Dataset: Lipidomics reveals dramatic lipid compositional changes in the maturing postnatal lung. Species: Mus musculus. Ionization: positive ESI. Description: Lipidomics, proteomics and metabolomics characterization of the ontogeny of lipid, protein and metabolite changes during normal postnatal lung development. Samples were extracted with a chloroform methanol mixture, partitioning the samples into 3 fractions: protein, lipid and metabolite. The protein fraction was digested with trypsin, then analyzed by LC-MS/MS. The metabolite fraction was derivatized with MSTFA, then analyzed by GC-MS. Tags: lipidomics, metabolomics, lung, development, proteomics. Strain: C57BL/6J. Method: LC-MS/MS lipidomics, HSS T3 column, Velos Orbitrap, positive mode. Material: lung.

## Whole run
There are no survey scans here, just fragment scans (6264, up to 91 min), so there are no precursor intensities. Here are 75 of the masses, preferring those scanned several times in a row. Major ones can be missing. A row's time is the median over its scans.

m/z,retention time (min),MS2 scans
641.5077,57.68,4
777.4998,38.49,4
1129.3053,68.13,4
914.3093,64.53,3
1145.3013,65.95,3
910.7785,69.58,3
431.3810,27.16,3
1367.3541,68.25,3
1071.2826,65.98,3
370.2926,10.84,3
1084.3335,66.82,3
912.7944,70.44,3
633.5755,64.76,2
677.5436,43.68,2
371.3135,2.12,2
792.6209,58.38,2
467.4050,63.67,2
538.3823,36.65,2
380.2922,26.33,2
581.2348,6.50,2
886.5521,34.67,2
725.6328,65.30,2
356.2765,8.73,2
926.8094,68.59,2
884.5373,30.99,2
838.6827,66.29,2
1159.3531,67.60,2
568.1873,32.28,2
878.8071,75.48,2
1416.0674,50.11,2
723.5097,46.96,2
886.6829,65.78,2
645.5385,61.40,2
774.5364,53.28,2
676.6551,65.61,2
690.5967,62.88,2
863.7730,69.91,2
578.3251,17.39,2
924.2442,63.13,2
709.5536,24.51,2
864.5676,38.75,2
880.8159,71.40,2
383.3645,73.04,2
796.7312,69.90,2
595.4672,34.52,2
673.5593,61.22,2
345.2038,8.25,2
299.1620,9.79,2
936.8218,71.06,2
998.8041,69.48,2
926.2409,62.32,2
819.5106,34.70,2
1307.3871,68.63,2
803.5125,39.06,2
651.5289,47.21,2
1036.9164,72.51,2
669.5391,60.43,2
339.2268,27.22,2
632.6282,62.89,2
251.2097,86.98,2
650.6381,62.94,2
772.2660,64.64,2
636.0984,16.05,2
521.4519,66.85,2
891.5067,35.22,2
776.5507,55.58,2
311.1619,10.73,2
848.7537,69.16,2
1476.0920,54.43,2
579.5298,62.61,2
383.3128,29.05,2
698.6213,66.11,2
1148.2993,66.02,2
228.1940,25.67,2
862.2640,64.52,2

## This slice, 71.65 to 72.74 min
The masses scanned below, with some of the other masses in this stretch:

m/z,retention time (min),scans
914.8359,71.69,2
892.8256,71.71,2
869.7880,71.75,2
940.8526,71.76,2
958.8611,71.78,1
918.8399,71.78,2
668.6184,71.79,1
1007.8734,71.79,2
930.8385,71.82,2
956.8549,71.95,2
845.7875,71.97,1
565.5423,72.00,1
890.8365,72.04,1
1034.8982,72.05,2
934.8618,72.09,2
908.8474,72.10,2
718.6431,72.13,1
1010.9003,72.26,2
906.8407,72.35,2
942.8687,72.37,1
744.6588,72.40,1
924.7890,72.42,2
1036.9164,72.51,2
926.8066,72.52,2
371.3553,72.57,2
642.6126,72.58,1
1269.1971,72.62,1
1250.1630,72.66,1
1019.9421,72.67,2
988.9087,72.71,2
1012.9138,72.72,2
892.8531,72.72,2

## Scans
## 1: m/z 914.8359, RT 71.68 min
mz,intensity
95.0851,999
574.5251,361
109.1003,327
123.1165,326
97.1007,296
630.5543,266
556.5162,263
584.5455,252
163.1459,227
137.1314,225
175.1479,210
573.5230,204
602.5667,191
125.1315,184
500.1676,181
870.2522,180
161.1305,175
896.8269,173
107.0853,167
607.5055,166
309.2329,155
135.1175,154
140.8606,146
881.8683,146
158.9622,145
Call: Mass differences fit H2O to 896.8269. By mass alone: 137.1314 C10H17+, 125.1315 C9H17+, 123.1165 C9H15+, 109.1003 C8H13+, 107.0853 C8H11+, 97.1007 C7H13+, 95.0851 C7H11+.

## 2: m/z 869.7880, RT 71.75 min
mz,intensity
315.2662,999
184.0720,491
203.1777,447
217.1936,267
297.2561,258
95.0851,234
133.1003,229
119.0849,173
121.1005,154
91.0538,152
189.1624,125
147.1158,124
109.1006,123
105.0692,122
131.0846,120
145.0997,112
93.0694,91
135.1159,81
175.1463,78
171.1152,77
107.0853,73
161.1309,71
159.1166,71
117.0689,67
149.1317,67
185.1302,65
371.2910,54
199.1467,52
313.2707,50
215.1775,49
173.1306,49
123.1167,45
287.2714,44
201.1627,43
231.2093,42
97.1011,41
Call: By mass alone: 171.1152 C13H15+, 161.1309 C12H17+, 159.1166 C12H15+, 149.1317 C11H17+, 147.1158 C11H15+, 145.0997 C11H13+, 135.1159 C10H15+, 133.1003 C10H13+, 131.0846 C10H11+, 121.1005 C9H13+, 119.0849 C9H11+, 117.0689 C9H9+, 109.1006 C8H13+, 107.0853 C8H11+, 105.0692 C8H9+, 95.0851 C7H11+, 93.0694 C7H9+, 91.0538 C7H7+.

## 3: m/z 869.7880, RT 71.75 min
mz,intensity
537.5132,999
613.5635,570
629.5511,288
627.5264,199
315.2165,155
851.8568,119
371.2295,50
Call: Composition C57H105O5+; not identified further. A better scan would help confirm this. Some main peaks are unassigned, so the spectrum may be mixed.

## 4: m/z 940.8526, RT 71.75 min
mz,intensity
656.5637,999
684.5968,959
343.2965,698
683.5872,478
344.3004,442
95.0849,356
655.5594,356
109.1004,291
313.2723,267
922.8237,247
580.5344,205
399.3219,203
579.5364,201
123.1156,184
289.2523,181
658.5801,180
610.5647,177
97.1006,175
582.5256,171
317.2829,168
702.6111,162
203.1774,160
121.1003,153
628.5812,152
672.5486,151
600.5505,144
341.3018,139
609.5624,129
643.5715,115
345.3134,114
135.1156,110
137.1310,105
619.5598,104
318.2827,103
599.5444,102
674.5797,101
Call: By mass alone: 137.1310 C10H17+, 135.1156 C10H15+, 123.1156 C9H15+, 121.1003 C9H13+, 109.1004 C8H13+, 97.1006 C7H13+, 95.0849 C7H11+.

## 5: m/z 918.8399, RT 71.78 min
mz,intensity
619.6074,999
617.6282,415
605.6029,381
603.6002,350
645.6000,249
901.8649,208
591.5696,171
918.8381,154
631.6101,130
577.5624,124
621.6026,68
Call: Tentative composition C58H112NO6+. A better scan would help confirm this.

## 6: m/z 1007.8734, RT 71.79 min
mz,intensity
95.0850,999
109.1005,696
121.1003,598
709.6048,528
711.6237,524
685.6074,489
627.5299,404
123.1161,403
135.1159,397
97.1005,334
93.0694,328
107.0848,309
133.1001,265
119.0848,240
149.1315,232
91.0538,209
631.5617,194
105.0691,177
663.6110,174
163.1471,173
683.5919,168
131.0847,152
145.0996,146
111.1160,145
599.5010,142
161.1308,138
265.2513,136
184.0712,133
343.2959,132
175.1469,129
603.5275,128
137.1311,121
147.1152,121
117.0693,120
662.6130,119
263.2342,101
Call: By mass alone: 163.1471 C12H19+, 161.1308 C12H17+, 149.1315 C11H17+, 147.1152 C11H15+, 145.0996 C11H13+, 137.1311 C10H17+, 135.1159 C10H15+, 133.1001 C10H13+, 131.0847 C10H11+, 123.1161 C9H15+, 121.1003 C9H13+, 119.0848 C9H11+, 117.0693 C9H9+, 111.1160 C8H15+, 109.1005 C8H13+, 107.0848 C8H11+, 105.0691 C8H9+, 97.1005 C7H13+, 95.0850 C7H11+, 93.0694 C7H9+, 91.0538 C7H7+.

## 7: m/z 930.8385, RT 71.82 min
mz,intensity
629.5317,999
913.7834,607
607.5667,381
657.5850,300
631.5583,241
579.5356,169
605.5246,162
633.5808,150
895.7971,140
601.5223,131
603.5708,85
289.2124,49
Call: Composition C59H112NO6+; not identified further.

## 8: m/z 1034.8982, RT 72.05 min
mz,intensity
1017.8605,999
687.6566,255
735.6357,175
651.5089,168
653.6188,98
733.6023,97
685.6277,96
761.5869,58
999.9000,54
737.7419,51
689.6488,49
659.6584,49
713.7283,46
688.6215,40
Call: Composition C67H120NO6+; not identified further. A better scan would help confirm this.

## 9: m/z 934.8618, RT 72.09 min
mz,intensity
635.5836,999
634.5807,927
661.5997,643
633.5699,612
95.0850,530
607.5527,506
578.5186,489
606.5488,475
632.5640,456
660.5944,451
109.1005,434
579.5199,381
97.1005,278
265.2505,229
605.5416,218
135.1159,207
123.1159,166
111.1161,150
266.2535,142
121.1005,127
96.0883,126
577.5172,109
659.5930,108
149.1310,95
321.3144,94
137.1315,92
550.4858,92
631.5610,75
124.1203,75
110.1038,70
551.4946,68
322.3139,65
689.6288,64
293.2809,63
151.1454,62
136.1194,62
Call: By mass alone: 149.1310 C11H17+, 137.1315 C10H17+, 135.1159 C10H15+, 123.1159 C9H15+, 121.1005 C9H13+, 111.1161 C8H15+, 109.1005 C8H13+, 97.1005 C7H13+, 95.0850 C7H11+.

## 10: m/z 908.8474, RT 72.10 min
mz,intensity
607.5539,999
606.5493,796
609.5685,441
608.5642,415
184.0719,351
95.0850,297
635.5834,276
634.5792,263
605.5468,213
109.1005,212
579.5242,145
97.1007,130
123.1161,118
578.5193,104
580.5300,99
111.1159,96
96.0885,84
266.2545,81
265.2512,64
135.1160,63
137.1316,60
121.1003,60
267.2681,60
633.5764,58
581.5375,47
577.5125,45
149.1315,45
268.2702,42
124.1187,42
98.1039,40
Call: By mass alone: 137.1316 C10H17+, 135.1160 C10H15+, 123.1161 C9H15+, 121.1003 C9H13+, 111.1159 C8H15+, 109.1005 C8H13+, 97.1007 C7H13+, 95.0850 C7H11+.

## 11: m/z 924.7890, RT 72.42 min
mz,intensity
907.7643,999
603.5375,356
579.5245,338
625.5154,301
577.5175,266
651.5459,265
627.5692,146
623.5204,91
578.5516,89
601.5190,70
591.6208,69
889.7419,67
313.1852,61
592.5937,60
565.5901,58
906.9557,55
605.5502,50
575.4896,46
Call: Composition C59H106NO6+; not identified further. A better scan would help confirm this.

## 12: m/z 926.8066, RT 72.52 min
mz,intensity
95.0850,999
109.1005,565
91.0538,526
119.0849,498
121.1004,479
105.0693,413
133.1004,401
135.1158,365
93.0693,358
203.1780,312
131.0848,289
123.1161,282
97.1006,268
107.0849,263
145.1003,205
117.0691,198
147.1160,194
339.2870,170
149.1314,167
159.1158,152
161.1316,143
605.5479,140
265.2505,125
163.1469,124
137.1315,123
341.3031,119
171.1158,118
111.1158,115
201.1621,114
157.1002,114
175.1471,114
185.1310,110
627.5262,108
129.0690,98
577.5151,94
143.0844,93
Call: Tentative composition C59H108NO6+.
Annotated peaks:
91.0538 C7H7+
93.0693 C7H9+
95.0850 C7H11+
97.1006 C7H13+
105.0693 C8H9+
107.0849 C8H11+
109.1005 C8H13+
111.1158 C8H15+
117.0691 C9H9+
119.0849 C9H11+
121.1004 C9H13+
123.1161 C9H15+
129.0690 C10H9+
131.0848 C10H11+
133.1004 C10H13+
135.1158 C10H15+
137.1315 C10H17+
143.0844 C11H11+
145.1003 C11H13+
147.1160 C11H15+
149.1314 C11H17+
157.1002 C12H13+
159.1158 C12H15+
161.1316 C12H17+
163.1469 C12H19+
171.1158 C13H15+
175.1471 C13H19+
185.1310 C14H17+
201.1621 C15H21+
203.1780 C15H23+
265.2505 C18H33O+
339.2870 C21H39O3+
341.3031 C21H41O3+
577.5151 C37H69O4+
605.5479 C39H73O4+

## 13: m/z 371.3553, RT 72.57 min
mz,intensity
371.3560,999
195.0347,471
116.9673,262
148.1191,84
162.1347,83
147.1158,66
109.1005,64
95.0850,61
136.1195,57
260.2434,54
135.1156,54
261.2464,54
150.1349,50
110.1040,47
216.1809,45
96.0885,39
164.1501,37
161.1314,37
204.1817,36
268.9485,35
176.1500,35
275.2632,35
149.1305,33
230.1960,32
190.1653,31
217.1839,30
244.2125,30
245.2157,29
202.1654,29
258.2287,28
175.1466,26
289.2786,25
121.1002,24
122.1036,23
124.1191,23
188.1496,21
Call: By mass alone: 161.1314 C12H17+, 147.1158 C11H15+, 135.1156 C10H15+, 121.1002 C9H13+, 109.1005 C8H13+, 95.0850 C7H11+.

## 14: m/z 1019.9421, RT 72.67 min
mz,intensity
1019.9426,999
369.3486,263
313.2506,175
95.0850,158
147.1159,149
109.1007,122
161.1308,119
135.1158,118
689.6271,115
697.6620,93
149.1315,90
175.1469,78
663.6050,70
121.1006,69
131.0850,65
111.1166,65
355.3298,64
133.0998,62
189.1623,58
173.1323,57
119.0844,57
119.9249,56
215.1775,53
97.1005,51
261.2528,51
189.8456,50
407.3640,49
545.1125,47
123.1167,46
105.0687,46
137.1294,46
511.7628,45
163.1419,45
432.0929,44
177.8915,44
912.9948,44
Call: By mass alone: 173.1323 C13H17+, 161.1308 C12H17+, 149.1315 C11H17+, 147.1159 C11H15+, 135.1158 C10H15+, 133.0998 C10H13+, 131.0850 C10H11+, 123.1167 C9H15+, 121.1006 C9H13+, 119.0844 C9H11+, 111.1166 C8H15+, 109.1007 C8H13+, 105.0687 C8H9+, 97.1005 C7H13+, 95.0850 C7H11+.

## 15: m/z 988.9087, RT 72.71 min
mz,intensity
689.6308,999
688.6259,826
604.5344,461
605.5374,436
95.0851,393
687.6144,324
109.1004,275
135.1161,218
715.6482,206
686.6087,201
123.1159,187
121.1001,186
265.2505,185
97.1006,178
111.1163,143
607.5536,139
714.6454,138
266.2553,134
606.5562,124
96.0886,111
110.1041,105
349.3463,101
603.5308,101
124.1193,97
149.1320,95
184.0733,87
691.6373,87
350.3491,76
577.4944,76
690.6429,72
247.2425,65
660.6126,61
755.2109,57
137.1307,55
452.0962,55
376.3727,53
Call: Tentative composition C63H120NO6+. The selected precursor is its M+2 isotope peak. Confidence 0.82.

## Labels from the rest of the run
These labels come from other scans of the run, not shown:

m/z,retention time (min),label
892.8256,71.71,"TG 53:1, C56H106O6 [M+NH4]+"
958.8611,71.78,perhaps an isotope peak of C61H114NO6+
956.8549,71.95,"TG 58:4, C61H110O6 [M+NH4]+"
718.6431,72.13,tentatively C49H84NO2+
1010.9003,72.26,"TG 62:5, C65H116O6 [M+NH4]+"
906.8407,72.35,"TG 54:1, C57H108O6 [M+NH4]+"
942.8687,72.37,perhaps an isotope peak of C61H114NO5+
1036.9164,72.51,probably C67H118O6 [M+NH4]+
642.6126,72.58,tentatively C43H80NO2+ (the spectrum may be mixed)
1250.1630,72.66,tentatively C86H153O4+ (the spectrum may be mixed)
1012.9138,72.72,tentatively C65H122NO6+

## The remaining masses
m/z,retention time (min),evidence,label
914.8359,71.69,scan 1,unknown
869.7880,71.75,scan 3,probably C57H105O5+ (the spectrum may be mixed)
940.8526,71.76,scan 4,unknown
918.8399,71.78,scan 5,tentatively C58H112NO6+
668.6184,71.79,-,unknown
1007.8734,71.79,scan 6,unknown
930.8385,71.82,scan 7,probably C59H112NO6+
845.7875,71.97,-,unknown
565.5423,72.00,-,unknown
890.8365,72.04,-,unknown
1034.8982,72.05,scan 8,probably C67H120NO6+
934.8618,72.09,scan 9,unknown
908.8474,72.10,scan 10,unknown
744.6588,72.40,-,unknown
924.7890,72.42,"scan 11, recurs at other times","probably C59H106NO6+ (perhaps background, or a peak's tail)"
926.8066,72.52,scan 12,tentatively C59H108NO6+
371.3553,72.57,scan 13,unknown
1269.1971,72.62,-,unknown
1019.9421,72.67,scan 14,unknown
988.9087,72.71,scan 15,perhaps an isotope peak of C63H120NO6+
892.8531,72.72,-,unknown